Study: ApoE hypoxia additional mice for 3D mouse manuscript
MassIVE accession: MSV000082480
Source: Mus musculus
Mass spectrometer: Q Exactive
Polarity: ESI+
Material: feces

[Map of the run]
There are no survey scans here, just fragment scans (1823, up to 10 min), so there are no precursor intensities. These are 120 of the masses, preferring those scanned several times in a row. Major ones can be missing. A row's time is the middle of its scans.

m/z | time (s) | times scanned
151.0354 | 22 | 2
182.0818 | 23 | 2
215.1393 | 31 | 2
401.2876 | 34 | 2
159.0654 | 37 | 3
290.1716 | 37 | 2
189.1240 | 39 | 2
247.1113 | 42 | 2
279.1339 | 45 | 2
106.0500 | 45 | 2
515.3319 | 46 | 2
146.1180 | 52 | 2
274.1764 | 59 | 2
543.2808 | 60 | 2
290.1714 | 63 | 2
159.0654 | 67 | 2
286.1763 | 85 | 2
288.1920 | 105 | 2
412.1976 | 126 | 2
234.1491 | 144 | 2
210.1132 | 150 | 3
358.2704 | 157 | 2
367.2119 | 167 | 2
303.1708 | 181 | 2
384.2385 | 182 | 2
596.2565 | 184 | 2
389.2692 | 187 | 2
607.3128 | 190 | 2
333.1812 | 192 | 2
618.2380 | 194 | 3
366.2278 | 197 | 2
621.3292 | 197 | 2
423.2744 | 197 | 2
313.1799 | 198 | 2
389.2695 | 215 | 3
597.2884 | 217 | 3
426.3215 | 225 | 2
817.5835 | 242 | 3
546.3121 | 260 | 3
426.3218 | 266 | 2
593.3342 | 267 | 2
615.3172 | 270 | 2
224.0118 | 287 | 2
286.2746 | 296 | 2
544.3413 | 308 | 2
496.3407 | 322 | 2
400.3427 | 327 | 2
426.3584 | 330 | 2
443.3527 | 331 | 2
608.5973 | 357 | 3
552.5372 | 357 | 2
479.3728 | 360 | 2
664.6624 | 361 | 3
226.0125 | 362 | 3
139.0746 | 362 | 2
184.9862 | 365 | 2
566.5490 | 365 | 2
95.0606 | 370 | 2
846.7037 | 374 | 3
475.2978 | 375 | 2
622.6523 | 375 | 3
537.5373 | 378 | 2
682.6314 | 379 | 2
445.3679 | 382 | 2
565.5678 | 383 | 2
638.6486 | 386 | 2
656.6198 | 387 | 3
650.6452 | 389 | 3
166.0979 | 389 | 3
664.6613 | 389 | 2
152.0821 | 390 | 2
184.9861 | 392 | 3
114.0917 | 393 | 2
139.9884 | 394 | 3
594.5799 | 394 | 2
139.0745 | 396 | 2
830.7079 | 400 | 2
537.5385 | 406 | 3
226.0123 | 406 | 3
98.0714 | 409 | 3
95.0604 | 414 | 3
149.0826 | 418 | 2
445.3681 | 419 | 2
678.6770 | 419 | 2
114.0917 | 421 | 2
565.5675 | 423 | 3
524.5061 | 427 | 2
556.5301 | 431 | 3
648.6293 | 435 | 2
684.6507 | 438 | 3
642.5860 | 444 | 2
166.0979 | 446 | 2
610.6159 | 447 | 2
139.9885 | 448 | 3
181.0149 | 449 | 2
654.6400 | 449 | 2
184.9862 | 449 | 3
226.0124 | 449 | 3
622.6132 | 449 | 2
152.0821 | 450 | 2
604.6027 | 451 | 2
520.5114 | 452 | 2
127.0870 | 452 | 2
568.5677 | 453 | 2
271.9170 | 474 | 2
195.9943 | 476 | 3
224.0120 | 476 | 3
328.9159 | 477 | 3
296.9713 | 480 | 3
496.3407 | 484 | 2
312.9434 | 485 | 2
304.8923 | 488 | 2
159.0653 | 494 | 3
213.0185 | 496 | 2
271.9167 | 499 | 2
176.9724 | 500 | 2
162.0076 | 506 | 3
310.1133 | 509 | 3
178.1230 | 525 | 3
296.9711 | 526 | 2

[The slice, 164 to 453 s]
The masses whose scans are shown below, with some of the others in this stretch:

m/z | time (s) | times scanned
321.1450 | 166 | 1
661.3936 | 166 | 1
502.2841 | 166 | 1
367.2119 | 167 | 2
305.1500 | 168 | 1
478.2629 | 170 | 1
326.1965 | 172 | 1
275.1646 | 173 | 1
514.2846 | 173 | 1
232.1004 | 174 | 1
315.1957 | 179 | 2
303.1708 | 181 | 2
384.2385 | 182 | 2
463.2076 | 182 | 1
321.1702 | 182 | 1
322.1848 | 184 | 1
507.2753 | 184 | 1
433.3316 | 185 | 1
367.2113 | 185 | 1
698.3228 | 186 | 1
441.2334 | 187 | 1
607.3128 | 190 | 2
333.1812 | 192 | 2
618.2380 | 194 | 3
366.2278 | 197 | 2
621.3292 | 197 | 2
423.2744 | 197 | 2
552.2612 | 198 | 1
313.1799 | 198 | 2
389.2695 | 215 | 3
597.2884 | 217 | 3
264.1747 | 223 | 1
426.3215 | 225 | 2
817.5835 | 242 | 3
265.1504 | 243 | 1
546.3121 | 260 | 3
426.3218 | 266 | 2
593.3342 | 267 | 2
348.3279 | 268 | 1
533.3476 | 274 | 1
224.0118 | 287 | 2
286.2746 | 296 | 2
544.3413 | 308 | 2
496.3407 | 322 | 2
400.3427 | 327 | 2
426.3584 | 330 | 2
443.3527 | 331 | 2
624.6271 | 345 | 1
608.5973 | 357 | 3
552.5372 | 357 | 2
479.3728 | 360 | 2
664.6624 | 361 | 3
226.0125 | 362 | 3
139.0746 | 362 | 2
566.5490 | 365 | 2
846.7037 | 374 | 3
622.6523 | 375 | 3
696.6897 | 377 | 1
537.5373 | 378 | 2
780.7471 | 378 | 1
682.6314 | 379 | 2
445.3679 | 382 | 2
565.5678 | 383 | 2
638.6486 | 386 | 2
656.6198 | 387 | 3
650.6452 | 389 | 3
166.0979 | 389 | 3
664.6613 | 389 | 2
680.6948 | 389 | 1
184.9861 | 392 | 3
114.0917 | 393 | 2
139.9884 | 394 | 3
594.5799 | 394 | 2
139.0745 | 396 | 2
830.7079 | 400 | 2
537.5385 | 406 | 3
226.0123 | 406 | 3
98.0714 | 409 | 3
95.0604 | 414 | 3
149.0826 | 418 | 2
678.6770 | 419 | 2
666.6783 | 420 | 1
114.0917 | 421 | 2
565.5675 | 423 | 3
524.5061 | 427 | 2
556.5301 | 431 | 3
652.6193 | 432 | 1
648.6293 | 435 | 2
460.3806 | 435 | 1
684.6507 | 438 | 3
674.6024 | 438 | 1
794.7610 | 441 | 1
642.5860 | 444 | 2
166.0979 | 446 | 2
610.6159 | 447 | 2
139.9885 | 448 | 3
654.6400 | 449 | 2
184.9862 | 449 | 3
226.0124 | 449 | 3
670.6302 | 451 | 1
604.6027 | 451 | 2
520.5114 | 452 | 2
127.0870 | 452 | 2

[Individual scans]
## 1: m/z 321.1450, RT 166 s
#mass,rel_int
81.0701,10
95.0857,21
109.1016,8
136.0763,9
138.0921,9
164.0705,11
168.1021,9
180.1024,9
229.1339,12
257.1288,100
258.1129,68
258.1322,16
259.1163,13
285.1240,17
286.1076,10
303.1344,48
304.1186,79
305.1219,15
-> The ion is C16H21N2O5+.
Peak formulas, by exact mass: 81.0701: C6H9+ | 95.0857: C7H11+ | 109.1016: C8H13+ | 136.0763: C8H10NO+ | 138.0921: C8H12NO+ | 164.0705: C9H10NO2+ | 168.1021: C9H14NO2+ | 180.1024: C10H14NO2+ | 229.1339: C14H17N2O+ (loss of C2H4O4) | 257.1288: C15H17N2O2+ (loss of CH2O2 + H2O) | 258.1129: C15H16NO3+ (loss of CH5NO2) | 285.1240: C16H17N2O3+ (loss of 2 H2O) | 286.1076: C16H16NO4+ (loss of H2O + NH3) | 303.1344: C16H19N2O4+ (loss of H2O) | 304.1186: C16H18NO5+ (loss of NH3)

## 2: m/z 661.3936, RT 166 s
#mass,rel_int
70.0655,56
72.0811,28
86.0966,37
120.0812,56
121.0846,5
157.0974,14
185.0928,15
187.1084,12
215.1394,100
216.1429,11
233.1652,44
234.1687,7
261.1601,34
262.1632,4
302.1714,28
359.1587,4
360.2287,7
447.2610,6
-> Likely formula C33H52N6O8 ([M+H]+, ion C33H53N6O8+). Likely class: Polypeptides.
Peak formulas, by exact mass: 70.0655: C4H8N+ | 72.0811: C4H10N+ | 86.0966: C5H12N+ | 120.0812: C8H10N+ | 157.0974: C7H13N2O2+ | 185.0928: C8H13N2O3+ | 187.1084: C8H15N2O3+ | 215.1394: C10H19N2O3+ | 233.1652: C14H21N2O+ | 261.1601: C15H21N2O2+ | 302.1714: C13H24N3O5+ | 360.2287: C20H30N3O3+ | 447.2610: C23H35N4O5+
Chance of each structure for C33H52N6O8 [M+H]+: 0.14 CC(C)CC(NC(=O)C(N)Cc1ccccc1)C(=O)NC(C(=O)NC(CO)C(=O)N1CCCC1C(=O)NC(C(=O)O)C(C)C)C(C)C (in silico) | 0.86 other

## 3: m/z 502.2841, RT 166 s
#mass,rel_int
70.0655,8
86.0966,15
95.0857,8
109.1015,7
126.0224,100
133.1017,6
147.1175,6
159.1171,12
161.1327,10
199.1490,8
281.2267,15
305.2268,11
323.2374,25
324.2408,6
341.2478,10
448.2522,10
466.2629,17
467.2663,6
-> Likely formula C25H43NO7S ([M+H]+, ion C25H44NO7S+). Likely class: Steroids and steroid derivatives.
Peak formulas, by exact mass: 70.0655: C4H8N+ | 86.0966: C5H12N+ | 95.0857: C7H11+ | 109.1015: C8H13+ | 126.0224: C2H8NO3S+ | 133.1017: C10H13+ | 147.1175: C11H15+ | 159.1171: C12H15+ | 161.1327: C12H17+ | 199.1490: C15H19+ | 305.2268: C23H29+ | 323.2374: C23H31O+ | 341.2478: C23H33O2+ | 448.2522: C25H38NO4S+ (loss of 3 H2O) | 466.2629: C25H40NO5S+ (loss of 2 H2O)
Chance of each structure for C25H43NO7S [M+H]+: 0.13 CC(CC(=O)NCCS(=O)(=O)O)C1CCC2C3C(O)C(O)C4CC(O)CCC4(C)C3CCC12C (in silico) | 0.06 CC(CC(=O)NCCS(=O)(=O)O)C1CCC2C3C(O)CC4CC(O)CCC4(C)C3CC(O)C12C | 0.03 CC12CCC(O)CC1CC(O)C1C2CCC2(C)C(C(CO)CC(=O)NCCS(=O)(=O)O)CCC12 (in silico) | 0.78 other

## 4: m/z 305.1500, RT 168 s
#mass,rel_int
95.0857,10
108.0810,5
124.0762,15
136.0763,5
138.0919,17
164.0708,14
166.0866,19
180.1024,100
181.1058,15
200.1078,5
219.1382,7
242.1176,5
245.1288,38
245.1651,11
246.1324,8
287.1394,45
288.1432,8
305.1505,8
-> Likely formula C16H20N2O4 ([M+H]+, ion C16H21N2O4+).
Peak formulas, by exact mass: 95.0857: C7H11+ | 108.0810: C7H10N+ | 124.0762: C7H10NO+ | 136.0763: C8H10NO+ | 138.0919: C8H12NO+ | 164.0708: C9H10NO2+ | 166.0866: C9H12NO2+ | 180.1024: C10H14NO2+ | 200.1078: C13H14NO+ | 219.1382: C14H19O2+ (loss of C2H2N2O2) | 242.1176: C15H16NO2+ (loss of CH5NO2) | 245.1288: C14H17N2O2+ (loss of C2H4O2) | 287.1394: C16H19N2O3+ (loss of H2O) | 305.1505: C16H21N2O4+ (precursor)

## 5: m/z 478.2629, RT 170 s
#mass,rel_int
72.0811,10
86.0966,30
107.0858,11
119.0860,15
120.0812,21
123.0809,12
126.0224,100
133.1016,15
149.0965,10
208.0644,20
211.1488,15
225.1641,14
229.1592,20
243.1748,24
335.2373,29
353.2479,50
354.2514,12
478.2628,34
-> The ion is C26H40NO5S+. Likely class: Steroids and steroid derivatives.
Peak formulas, by exact mass: 72.0811: C4H10N+ | 86.0966: C5H12N+ | 107.0858: C8H11+ | 119.0860: C9H11+ | 120.0812: C8H10N+ | 123.0809: C8H11O+ | 126.0224: C2H8NO3S+ | 133.1016: C10H13+ | 149.0965: C10H13O+ | 208.0644: C7H14NO4S+ | 211.1488: C16H19+ | 225.1641: C17H21+ | 229.1592: C16H21O+ | 243.1748: C17H23O+ | 335.2373: C24H31O+ | 353.2479: C24H33O2+ | 478.2628: C26H40NO5S+ (precursor)

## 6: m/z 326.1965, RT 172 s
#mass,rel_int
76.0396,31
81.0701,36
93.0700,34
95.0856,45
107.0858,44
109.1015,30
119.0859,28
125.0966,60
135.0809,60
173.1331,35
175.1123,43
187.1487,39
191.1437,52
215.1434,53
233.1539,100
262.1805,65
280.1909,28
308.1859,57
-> The ion is C17H28NO5+.
Peak formulas, by exact mass: 76.0396: C2H6NO2+ | 81.0701: C6H9+ | 93.0700: C7H9+ | 95.0856: C7H11+ | 107.0858: C8H11+ | 109.1015: C8H13+ | 119.0859: C9H11+ | 125.0966: C8H13O+ | 135.0809: C9H11O+ | 173.1331: C13H17+ | 175.1123: C12H15O+ | 187.1487: C14H19+ | 191.1437: C13H19O+ | 215.1434: C15H19O+ | 233.1539: C15H21O2+ (loss of C2H7NO3) | 262.1805: C16H24NO2+ (loss of CH2O2 + H2O) | 280.1909: C16H26NO3+ (loss of CH2O2) | 308.1859: C17H26NO4+ (loss of H2O)

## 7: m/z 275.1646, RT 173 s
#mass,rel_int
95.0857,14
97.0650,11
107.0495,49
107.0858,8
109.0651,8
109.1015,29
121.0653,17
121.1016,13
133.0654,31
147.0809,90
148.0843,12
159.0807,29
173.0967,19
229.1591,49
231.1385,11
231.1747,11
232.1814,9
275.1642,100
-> The ion is C17H23O3+.
Peak formulas, by exact mass: 95.0857: C7H11+ | 97.0650: C6H9O+ | 107.0495: C7H7O+ | 107.0858: C8H11+ | 109.0651: C7H9O+ | 109.1015: C8H13+ | 121.0653: C8H9O+ | 121.1016: C9H13+ | 133.0654: C9H9O+ | 147.0809: C10H11O+ | 159.0807: C11H11O+ | 173.0967: C12H13O+ | 229.1591: C16H21O+ (loss of CH2O2) | 231.1385: C15H19O2+ (loss of C2H4O) | 231.1747: C16H23O+ (loss of CO2) | 275.1642: C17H23O3+ (precursor)

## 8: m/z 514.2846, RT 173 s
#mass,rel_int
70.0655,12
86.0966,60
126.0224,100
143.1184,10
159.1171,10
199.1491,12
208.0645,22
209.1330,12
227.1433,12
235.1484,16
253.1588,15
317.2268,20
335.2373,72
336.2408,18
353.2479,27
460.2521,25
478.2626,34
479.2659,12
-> [M+H]+ of C26H43NO7S; best candidate, uncertain: 7-oxo-taurodeoxycholate, CC(CCC(=O)NCCS(=O)(=O)O)C1CCC2C3C(=O)CC4CC(O)CCC4(C)C3CC(O)C12C. Likely class: Steroids and steroid derivatives.
Peak formulas, by exact mass: 70.0655: C4H8N+ | 86.0966: C5H12N+ | 126.0224: C2H8NO3S+ | 159.1171: C12H15+ | 199.1491: C15H19+ | 208.0645: C7H14NO4S+ | 209.1330: C16H17+ | 227.1433: C16H19O+ | 235.1484: C18H19+ | 253.1588: C18H21O+ | 317.2268: C24H29+ | 335.2373: C24H31O+ | 353.2479: C24H33O2+ | 460.2521: C26H38NO4S+ (loss of 3 H2O) | 478.2626: C26H40NO5S+ (loss of 2 H2O)
Chance of each structure for C26H43NO7S [M+H]+: 0.53 7-oxo-taurodeoxycholate, CC(CCC(=O)NCCS(=O)(=O)O)C1CCC2C3C(=O)CC4CC(O)CCC4(C)C3CC(O)C12C | 0.47 other

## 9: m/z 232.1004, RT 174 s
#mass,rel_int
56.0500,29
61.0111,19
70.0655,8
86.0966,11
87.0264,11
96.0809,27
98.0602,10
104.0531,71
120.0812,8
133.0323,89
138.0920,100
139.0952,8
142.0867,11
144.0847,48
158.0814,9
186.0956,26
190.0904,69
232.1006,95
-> Best ion formula, uncertain: C10H18NO3S+. Likely class: Carboxylic acids and derivatives.
Peak formulas, by exact mass: 56.0500: C3H6N+ | 61.0111: C2H5S+ | 70.0655: C4H8N+ | 86.0966: C5H12N+ | 87.0264: C4H7S+ | 96.0809: C6H10N+ | 98.0602: C5H8NO+ | 104.0531: C4H10NS+ | 120.0812: C8H10N+ | 133.0323: C5H9O2S+ (loss of C5H9NO) | 138.0920: C8H12NO+ (loss of C2H6O2S) | 142.0867: C7H12NO2+ (loss of C3H6OS) | 144.0847: C7H14NS+ (loss of C3H4O3) | 158.0814: C7H12NO3+ (loss of C3H6S) | 186.0956: C9H16NOS+ (loss of CH2O2) | 190.0904: C8H16NO2S+ (loss of C2H2O) | 232.1006: C10H18NO3S+ (precursor)
Chance of each structure for C10H17NO3S [M+H]+: 0.19 CSCCC(NC(C)=CC(C)=O)C(=O)O (in silico) | 0.81 other

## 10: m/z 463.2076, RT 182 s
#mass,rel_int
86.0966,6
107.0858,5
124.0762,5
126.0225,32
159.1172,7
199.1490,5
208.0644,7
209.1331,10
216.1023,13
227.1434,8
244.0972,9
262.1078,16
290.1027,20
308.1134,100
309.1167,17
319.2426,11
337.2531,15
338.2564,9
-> By mass alone: 159.1172 C12H15+, 124.0762 C7H10NO+, 107.0858 C8H11+, 86.0966 C5H12N+. No confident formula. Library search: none.

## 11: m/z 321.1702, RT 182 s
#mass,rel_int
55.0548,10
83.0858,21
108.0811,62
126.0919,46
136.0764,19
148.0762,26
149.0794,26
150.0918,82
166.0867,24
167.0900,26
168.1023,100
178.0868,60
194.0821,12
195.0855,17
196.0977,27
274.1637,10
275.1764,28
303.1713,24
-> The ion is C18H25O5+. A better scan would help confirm this. Some main peaks are unassigned, so the spectrum may be mixed.

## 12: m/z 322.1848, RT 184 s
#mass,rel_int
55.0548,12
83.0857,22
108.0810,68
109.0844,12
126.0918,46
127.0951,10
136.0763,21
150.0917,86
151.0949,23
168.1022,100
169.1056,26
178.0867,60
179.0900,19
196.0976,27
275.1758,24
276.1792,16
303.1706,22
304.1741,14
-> Likely formula C17H24N2O4 ([M+H]+, ion C17H25N2O4+). The selected precursor is its M+1 isotope peak.

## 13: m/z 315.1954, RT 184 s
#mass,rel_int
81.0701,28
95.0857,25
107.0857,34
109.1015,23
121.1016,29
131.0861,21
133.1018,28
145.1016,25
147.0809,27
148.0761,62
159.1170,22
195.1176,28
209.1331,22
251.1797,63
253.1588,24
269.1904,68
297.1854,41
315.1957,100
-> Losses from the precursor: H2O to 297.1854, CH2O2 to 269.1904, CH2O2 + H2O to 251.1797. By mass alone: 159.1170 C12H15+, 145.1016 C11H13+, 133.1018 C10H13+, 131.0861 C10H11+, 121.1016 C9H13+, 109.1015 C8H13+, 107.0857 C8H11+, 95.0857 C7H11+, 81.0701 C6H9+. No confident formula. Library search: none.

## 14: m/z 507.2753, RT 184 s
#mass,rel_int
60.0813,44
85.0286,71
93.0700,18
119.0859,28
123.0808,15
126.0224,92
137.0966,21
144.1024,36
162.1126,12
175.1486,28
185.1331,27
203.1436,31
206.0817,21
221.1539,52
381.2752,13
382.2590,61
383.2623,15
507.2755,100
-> Likely formula C23H42N2O8S ([M+H]+, ion C23H43N2O8S+).
Peak formulas, by exact mass: 60.0813: C3H10N+ | 85.0286: C4H5O2+ | 93.0700: C7H9+ | 119.0859: C9H11+ | 123.0808: C8H11O+ | 126.0224: C2H8NO3S+ | 137.0966: C9H13O+ | 144.1024: C7H14NO2+ | 162.1126: C7H16NO3+ | 175.1486: C13H19+ | 185.1331: C14H17+ | 203.1436: C14H19O+ | 206.0817: C11H12NO3+ | 221.1539: C14H21O2+ | 381.2752: C21H37N2O4+ | 382.2590: C21H36NO5+ | 507.2755: C23H43N2O8S+ (precursor)
Chance of each structure for C23H42N2O8S [M+H]+: 0.11 C[N+](C)(C)CC(CC(=O)[O-])OC(=O)CCCCCCCC=CCCCC(=O)NCCS(=O)(=O)O (in silico) | 0.89 other

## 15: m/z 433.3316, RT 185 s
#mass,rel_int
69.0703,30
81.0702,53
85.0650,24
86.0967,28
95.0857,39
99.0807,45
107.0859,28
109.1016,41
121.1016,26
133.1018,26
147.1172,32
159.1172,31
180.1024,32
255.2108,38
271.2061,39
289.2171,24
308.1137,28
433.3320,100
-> By mass alone: 159.1172 C12H15+, 147.1172 C11H15+, 133.1018 C10H13+, 121.1016 C9H13+, 109.1016 C8H13+, 107.0859 C8H11+, 99.0807 C6H11O+, 95.0857 C7H11+, 86.0967 C5H12N+, 85.0650 C5H9O+, 81.0702 C6H9+, 69.0703 C5H9+. Often a marker: 86.0967 (leucine or isoleucine immonium); isomers are possible. No confident formula. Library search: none.

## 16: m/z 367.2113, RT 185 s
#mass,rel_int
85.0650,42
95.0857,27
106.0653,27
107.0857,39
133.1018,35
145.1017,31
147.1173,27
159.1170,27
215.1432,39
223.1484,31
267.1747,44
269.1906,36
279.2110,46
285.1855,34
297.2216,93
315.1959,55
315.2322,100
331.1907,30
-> Best ion formula, uncertain: C18H32NaO6+. This ion alone may not settle the call.

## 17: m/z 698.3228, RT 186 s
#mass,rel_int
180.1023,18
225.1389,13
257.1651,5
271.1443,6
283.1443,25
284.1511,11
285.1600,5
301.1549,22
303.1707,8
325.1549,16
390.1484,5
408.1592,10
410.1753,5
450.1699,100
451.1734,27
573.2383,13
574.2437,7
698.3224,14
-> Likely formula C35H47N5O8S ([M+H]+, ion C35H48N5O8S+). Likely class: Tetrapyrroles and derivatives.
Peak formulas, by exact mass: 180.1023: C10H14NO2+ | 257.1651: C16H21N2O+ | 284.1511: C15H18N5O+ | 303.1707: C17H23N2O3+ | 390.1484: C19H24N3O4S+ | 408.1592: C19H26N3O5S+ | 450.1699: C21H28N3O6S+ | 573.2383: C28H37N4O7S+ | 574.2437: C33H36NO8+ | 698.3224: C35H48N5O8S+ (precursor)

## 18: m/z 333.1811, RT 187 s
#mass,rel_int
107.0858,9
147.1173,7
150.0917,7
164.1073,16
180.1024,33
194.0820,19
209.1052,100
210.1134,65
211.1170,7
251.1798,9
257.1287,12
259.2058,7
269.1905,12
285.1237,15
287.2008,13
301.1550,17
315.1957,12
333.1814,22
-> Best ion formula, uncertain: C18H25N2O4+.
Peak formulas, by exact mass: 107.0858: C8H11+ | 147.1173: C11H15+ | 150.0917: C9H12NO+ | 164.1073: C10H14NO+ | 180.1024: C10H14NO2+ | 194.0820: C10H12NO3+ | 209.1052: C11H15NO3+• | 210.1134: C11H16NO3+ | 257.1287: C15H17N2O2+ (loss of C3H8O2) | 285.1237: C16H17N2O3+ | 301.1550: C17H21N2O3+ (loss of CH4O) | 333.1814: C18H25N2O4+ (precursor)

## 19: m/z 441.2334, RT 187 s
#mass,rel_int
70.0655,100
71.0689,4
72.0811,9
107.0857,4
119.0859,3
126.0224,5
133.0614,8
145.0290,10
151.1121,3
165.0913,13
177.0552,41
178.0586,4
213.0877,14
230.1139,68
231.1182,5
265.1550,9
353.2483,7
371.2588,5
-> Likely formula C20H32N4O7 ([M+H]+, ion C20H33N4O7+).
Peak formulas, by exact mass: 70.0655: C4H8N+ | 72.0811: C4H10N+ | 133.0614: C4H9N2O3+ | 145.0290: C9H5O2+ | 165.0913: C10H13O2+ | 177.0552: C10H9O3+ | 213.0877: C9H13N2O4+ | 230.1139: C9H16N3O4+ | 265.1550: C14H21N2O3+

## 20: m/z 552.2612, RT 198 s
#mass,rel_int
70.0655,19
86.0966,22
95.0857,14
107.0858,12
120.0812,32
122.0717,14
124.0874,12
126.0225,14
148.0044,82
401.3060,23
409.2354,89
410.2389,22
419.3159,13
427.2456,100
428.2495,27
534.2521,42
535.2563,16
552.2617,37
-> Best ion formula, uncertain: C26H43NNaO8S+. This ion alone may not settle the call.
Peak formulas, by exact mass: 70.0655: C4H8N+ | 86.0966: C5H12N+ | 95.0857: C7H11+ | 107.0858: C8H11+ | 120.0812: C8H10N+ | 126.0225: C2H8NO3S+ | 148.0044: C2H7NNaO3S+ | 427.2456: C24H36NaO5+ | 534.2521: C26H41NNaO7S+ (loss of H2O) | 552.2617: C26H43NNaO8S+ (precursor)

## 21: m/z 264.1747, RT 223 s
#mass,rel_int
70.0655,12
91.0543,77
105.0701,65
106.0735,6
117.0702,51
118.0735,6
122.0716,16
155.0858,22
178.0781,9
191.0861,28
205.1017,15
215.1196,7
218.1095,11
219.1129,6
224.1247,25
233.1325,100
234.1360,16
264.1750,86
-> Likely Nortriptyline, CNCCC=C1c2ccccc2CCc2ccccc21 (C19H21N, [M+H]+). Likely class: Dibenzocycloheptenes.
Peak formulas, by exact mass: 70.0655: C4H8N+ | 91.0543: C7H7+ benzyl/tropylium | 105.0701: C8H9+ | 117.0702: C9H9+ | 155.0858: C12H11+ | 191.0861: C15H11+ (loss of C4H11N) | 205.1017: C16H13+ (loss of C3H9N) | 218.1095: C17H14+• | 233.1325: C18H17+ (loss of CH5N) | 264.1750: C19H22N+ (precursor)
Chance of each structure for C19H21N [M+H]+: 0.73 Nortriptyline, CNCCC=C1c2ccccc2CCc2ccccc21 | 0.27 other

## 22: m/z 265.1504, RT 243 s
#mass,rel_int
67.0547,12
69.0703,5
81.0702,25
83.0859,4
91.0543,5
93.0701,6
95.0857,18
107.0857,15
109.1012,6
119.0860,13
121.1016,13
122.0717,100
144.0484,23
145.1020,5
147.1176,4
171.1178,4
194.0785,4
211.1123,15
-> By mass alone: 122.0717 C6H8N3+, 109.1012 C8H13+. Ranked ion formulas (unconfirmed): C9H21N4O5+ 0.10. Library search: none.

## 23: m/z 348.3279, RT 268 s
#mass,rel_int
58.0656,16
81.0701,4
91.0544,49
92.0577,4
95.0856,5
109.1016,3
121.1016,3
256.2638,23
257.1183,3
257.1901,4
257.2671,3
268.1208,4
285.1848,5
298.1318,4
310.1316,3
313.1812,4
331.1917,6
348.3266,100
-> Likely formula C23H42NO ([M]+, ion C23H42NO+). Likely class: Benzene and substituted derivatives.
Peak formulas, by exact mass: 58.0656: C3H8N+ | 81.0701: C6H9+ | 91.0544: C7H7+ | 95.0856: C7H11+ | 109.1016: C8H13+ | 121.1016: C9H13+ | 256.2638: C16H34NO+ (loss of C7H8) | 348.3266: C23H42NO+ (precursor)
Chance of each structure for C23H42NO [M]+: 0.18 C[N+](C)(CCCCCCCCCCCCCCO)Cc1ccccc1 (in silico) | 0.82 other

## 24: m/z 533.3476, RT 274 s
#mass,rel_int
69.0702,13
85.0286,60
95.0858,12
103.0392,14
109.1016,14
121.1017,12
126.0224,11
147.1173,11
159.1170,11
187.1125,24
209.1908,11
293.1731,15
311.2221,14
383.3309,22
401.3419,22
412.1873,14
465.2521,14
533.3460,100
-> Best ion formula, uncertain: C29H50NaO7+. This ion alone may not settle the call.
Peak formulas, by exact mass: 69.0702: C5H9+ | 85.0286: C4H5O2+ | 95.0858: C7H11+ | 103.0392: C4H7O3+ | 109.1016: C8H13+ | 121.1017: C9H13+ | 147.1173: C11H15+ | 159.1170: C12H15+ | 187.1125: C13H15O+ | 209.1908: C14H25O+ | 293.1731: C15H26NaO4+ | 311.2221: C18H31O4+ | 401.3419: C27H45O2+ | 533.3460: C29H50NaO7+ (precursor)

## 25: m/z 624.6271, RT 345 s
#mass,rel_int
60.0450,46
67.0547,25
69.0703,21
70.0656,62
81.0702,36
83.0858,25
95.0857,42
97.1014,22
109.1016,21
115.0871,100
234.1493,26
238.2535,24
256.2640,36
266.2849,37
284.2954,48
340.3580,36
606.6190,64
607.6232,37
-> The ion is C40H82NO3+. Likely class: Sphingolipids.
Peak formulas, by exact mass: 60.0450: C2H6NO+ | 67.0547: C5H7+ | 69.0703: C5H9+ | 70.0656: C4H8N+ | 81.0702: C6H9+ | 83.0858: C6H11+ | 95.0857: C7H11+ | 97.1014: C7H13+ | 109.1016: C8H13+ | 238.2535: C16H32N+ | 256.2640: C16H34NO+ | 266.2849: C18H36N+ | 284.2954: C18H38NO+ | 340.3580: C22H46NO+ | 606.6190: C40H80NO2+ (loss of H2O)

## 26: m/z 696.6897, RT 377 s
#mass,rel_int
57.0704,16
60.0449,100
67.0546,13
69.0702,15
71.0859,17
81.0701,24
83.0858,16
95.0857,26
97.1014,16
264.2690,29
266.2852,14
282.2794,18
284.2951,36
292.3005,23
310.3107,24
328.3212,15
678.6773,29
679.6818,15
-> Likely formula C44H89NO4 ([M+H]+, ion C44H90NO4+). Likely class: Sphingolipids.
Peak formulas, by exact mass: 57.0704: C4H9+ | 60.0449: C2H6NO+ | 67.0546: C5H7+ | 69.0702: C5H9+ | 71.0859: C5H11+ | 81.0701: C6H9+ | 83.0858: C6H11+ | 95.0857: C7H11+ | 97.1014: C7H13+ | 264.2690: C18H34N+ | 266.2852: C18H36N+ | 282.2794: C18H36NO+ | 284.2951: C18H38NO+ | 292.3005: C20H38N+ | 310.3107: C20H40NO+ | 328.3212: C20H42NO2+ | 678.6773: C44H88NO3+ (loss of H2O)

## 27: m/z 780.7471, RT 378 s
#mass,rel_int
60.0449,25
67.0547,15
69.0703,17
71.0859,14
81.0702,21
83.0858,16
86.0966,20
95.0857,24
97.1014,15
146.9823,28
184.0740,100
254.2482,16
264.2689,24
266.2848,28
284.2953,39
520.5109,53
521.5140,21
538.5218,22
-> By mass alone: 97.1014 C7H13+, 95.0857 C7H11+, 86.0966 C5H12N+, 83.0858 C6H11+, 81.0702 C6H9+, 71.0859 C5H11+, 69.0703 C5H9+, 67.0547 C5H7+, 60.0449 C2H6NO+. No confident formula. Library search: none.

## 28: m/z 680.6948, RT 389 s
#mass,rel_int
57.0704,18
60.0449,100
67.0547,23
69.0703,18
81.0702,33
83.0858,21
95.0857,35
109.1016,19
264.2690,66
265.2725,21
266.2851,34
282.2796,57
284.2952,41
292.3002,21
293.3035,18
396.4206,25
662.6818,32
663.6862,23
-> Likely formula C44H89NO3 ([M+H]+, ion C44H90NO3+). Likely class: Sphingolipids.
Peak formulas, by exact mass: 57.0704: C4H9+ | 60.0449: C2H6NO+ | 67.0547: C5H7+ | 69.0703: C5H9+ | 81.0702: C6H9+ | 83.0858: C6H11+ | 95.0857: C7H11+ | 109.1016: C8H13+ | 264.2690: C18H34N+ | 266.2851: C18H36N+ | 282.2796: C18H36NO+ | 284.2952: C18H38NO+ | 292.3002: C20H38N+ | 396.4206: C26H54NO+ | 662.6818: C44H88NO2+ (loss of H2O)

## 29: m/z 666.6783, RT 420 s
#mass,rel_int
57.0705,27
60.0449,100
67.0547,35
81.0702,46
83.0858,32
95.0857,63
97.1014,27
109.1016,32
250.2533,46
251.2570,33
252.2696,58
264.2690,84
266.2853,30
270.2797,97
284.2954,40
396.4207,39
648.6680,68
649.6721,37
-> Likely formula C43H87NO3 ([M+H]+, ion C43H88NO3+).
Peak formulas, by exact mass: 57.0705: C4H9+ | 60.0449: C2H6NO+ | 67.0547: C5H7+ | 81.0702: C6H9+ | 83.0858: C6H11+ | 95.0857: C7H11+ | 97.1014: C7H13+ | 109.1016: C8H13+ | 250.2533: C17H32N+ | 252.2696: C17H34N+ | 264.2690: C18H34N+ | 266.2853: C18H36N+ | 270.2797: C17H36NO+ | 284.2954: C18H38NO+ | 396.4207: C26H54NO+ | 648.6680: C43H86NO2+ (loss of H2O)

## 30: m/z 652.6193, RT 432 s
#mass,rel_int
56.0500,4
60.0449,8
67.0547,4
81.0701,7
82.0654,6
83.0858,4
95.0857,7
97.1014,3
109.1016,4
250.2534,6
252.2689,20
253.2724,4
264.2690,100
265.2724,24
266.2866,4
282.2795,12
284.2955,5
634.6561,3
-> By mass alone: 95.0857 C7H11+, 82.0654 C5H8N+, 81.0701 C6H9+, 60.0449 C2H6NO+. No confident formula. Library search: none.

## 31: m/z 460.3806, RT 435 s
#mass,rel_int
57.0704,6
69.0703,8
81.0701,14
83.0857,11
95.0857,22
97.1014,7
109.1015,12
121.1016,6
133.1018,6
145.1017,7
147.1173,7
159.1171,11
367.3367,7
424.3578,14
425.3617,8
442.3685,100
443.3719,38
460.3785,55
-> Likely formula C29H49NO3 ([M+H]+, ion C29H50NO3+).
Peak formulas, by exact mass: 57.0704: C4H9+ | 69.0703: C5H9+ | 81.0701: C6H9+ | 83.0857: C6H11+ | 95.0857: C7H11+ | 97.1014: C7H13+ | 109.1015: C8H13+ | 121.1016: C9H13+ | 133.1018: C10H13+ | 145.1017: C11H13+ | 147.1173: C11H15+ | 159.1171: C12H15+ | 367.3367: C27H43+ (loss of C2H7NO3) | 424.3578: C29H46NO+ (loss of 2 H2O) | 442.3685: C29H48NO2+ (loss of H2O) | 460.3785: C29H50NO3+ (precursor)

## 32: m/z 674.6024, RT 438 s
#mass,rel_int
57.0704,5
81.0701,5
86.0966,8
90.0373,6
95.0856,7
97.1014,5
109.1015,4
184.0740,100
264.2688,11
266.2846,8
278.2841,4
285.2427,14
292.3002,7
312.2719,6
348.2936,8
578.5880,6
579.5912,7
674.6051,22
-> By mass alone: 97.1014 C7H13+, 95.0856 C7H11+, 86.0966 C5H12N+. No confident formula. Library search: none.

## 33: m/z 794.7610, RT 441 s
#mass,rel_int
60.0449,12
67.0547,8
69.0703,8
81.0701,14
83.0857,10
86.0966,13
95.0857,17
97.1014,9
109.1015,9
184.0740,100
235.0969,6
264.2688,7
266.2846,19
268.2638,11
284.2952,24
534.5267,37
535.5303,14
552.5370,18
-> By mass alone: 109.1015 C8H13+, 97.1014 C7H13+, 95.0857 C7H11+, 86.0966 C5H12N+, 83.0857 C6H11+, 81.0701 C6H9+, 69.0703 C5H9+, 67.0547 C5H7+, 60.0449 C2H6NO+. No confident formula. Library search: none.

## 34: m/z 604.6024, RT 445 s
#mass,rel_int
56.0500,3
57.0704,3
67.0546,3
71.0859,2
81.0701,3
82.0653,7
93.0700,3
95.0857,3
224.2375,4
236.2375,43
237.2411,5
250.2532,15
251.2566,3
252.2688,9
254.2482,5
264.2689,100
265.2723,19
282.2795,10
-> Fragments are those of a ceramide. Mass fits Cer 40:1;O2, C40H79NO3, as [M+H-H2O]+. Sum composition; the individual chains are not resolved.
Peak formulas, by exact mass: 82.0653: C5H8N+ | 236.2375: C16H30N+ | 250.2532: C17H32N+ | 252.2688: C17H34N+ | 254.2482: C16H32NO+ | 264.2689: C18H34N+ | 282.2795: C18H36NO+

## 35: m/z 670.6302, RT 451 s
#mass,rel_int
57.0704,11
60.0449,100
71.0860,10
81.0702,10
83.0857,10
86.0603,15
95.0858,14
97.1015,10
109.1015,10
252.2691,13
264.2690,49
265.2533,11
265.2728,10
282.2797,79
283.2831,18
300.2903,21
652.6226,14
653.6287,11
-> By mass alone: 109.1015 C8H13+, 97.1015 C7H13+, 95.0858 C7H11+, 86.0603 C4H8NO+, 83.0857 C6H11+, 81.0702 C6H9+, 71.0860 C5H11+, 60.0449 C2H6NO+, 57.0704 C4H9+. No confident formula. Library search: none.

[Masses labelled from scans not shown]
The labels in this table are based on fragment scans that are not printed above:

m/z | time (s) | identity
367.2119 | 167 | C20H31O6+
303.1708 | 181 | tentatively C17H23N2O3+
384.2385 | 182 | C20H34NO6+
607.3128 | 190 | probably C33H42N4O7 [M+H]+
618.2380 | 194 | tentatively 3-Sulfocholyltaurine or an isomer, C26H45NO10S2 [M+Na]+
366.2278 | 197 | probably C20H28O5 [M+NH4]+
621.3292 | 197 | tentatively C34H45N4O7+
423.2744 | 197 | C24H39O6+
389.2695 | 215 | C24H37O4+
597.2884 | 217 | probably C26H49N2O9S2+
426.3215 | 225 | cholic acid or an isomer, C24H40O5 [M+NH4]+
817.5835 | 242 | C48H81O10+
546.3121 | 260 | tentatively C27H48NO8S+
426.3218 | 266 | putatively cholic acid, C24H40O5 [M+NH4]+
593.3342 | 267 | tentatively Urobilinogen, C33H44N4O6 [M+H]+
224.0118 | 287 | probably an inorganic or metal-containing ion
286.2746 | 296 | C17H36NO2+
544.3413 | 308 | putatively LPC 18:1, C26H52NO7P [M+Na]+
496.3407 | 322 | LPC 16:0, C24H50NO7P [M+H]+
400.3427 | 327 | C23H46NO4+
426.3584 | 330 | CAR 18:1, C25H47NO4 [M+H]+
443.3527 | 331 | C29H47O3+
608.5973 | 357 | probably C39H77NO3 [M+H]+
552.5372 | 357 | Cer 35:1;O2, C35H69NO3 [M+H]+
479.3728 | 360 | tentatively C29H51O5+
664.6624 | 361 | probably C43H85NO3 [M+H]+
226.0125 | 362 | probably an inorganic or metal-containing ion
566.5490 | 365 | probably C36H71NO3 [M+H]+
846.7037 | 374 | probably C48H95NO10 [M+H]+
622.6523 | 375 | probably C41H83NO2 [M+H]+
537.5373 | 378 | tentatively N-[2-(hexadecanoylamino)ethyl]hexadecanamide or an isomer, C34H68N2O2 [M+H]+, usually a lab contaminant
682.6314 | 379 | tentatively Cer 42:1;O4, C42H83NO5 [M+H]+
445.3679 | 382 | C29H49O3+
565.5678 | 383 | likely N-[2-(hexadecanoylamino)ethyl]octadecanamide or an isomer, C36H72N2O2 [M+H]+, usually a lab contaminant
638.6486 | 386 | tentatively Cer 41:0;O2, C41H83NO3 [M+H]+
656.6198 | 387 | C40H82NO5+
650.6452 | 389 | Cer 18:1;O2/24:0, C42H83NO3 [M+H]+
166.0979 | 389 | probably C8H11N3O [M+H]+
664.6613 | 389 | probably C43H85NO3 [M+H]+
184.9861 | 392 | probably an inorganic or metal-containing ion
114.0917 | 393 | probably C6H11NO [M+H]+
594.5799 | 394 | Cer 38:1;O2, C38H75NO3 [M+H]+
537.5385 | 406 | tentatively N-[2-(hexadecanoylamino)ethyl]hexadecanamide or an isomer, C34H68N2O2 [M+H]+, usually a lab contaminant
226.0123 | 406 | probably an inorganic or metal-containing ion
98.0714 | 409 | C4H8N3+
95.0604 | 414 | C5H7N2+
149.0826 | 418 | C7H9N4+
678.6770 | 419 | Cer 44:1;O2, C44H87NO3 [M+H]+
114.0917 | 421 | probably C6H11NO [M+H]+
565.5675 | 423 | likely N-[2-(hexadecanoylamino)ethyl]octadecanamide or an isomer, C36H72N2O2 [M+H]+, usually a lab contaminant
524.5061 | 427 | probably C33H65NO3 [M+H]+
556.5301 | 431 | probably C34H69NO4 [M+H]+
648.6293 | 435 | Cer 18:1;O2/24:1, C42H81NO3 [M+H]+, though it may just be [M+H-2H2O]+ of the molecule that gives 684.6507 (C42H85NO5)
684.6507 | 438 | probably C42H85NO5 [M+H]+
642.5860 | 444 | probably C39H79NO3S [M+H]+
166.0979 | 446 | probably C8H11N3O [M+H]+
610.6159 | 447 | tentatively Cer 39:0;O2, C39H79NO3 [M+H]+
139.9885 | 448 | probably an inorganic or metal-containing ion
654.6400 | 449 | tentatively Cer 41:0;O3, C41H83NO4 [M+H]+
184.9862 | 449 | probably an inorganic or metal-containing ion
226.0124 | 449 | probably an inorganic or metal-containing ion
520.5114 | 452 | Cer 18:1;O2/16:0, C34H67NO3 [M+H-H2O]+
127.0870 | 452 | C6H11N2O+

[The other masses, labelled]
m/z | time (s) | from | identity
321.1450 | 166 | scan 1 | C16H21N2O5+
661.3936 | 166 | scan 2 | probably C33H52N6O8 [M+H]+
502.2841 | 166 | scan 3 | probably C25H43NO7S [M+H]+
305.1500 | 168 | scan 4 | probably C16H20N2O4 [M+H]+
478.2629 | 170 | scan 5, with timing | probably [M+H-2H2O]+ of the molecule that gives 514.2846 (tentatively 7-oxo-taurodeoxycholate)
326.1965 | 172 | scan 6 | C17H28NO5+
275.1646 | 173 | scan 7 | C17H23O3+
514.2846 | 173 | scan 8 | tentatively 7-oxo-taurodeoxycholate, C26H43NO7S [M+H]+
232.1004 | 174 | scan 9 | tentatively C10H18NO3S+
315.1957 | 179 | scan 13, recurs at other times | unassigned (perhaps background, or a peak's tail)
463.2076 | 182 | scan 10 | unassigned
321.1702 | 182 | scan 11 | probably C18H25O5+ (the spectrum may be mixed)
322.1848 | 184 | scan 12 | perhaps an isotope peak of C17H25N2O4+
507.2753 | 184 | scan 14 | probably C23H42N2O8S [M+H]+
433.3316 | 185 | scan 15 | unassigned
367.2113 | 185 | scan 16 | tentatively C18H32NaO6+
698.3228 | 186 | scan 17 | probably C35H47N5O8S [M+H]+
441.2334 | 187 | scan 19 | probably C20H32N4O7 [M+H]+
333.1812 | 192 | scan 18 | tentatively C18H25N2O4+
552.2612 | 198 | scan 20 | tentatively C26H43NNaO8S+
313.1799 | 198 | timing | probably [M+H-2H2O]+ of the molecule that gives 366.2278 (C20H28O5)
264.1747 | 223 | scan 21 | likely Nortriptyline, C19H21N [M+H]+
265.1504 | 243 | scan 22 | unassigned
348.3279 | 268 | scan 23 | probably C23H42NO [M]+
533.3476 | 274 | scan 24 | tentatively C29H50NaO7+
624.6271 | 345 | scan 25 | C40H82NO3+
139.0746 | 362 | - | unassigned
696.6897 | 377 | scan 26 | probably C44H89NO4 [M+H]+
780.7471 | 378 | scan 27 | unassigned
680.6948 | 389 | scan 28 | probably C44H89NO3 [M+H]+
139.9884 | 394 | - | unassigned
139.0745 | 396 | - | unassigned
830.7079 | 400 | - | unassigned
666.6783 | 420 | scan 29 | probably C43H87NO3 [M+H]+
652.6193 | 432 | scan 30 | unassigned
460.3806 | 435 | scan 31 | probably C29H49NO3 [M+H]+
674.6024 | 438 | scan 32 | unassigned
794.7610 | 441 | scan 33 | unassigned
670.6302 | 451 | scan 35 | unassigned
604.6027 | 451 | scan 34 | Cer 40:1;O2, C40H79NO3 [M+H-H2O]+

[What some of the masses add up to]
- At 173 s, 2 masses probably come from one molecule, tentatively 7-oxo-taurodeoxycholate (C26H43NO7S): 514.2846 [M+H]+ and 478.2629 [M+H-2H2O]+.
- At 197 s, 2 masses probably come from one molecule, C20H28O5: 366.2278 [M+NH4]+ and 313.1799 [M+H-2H2O]+.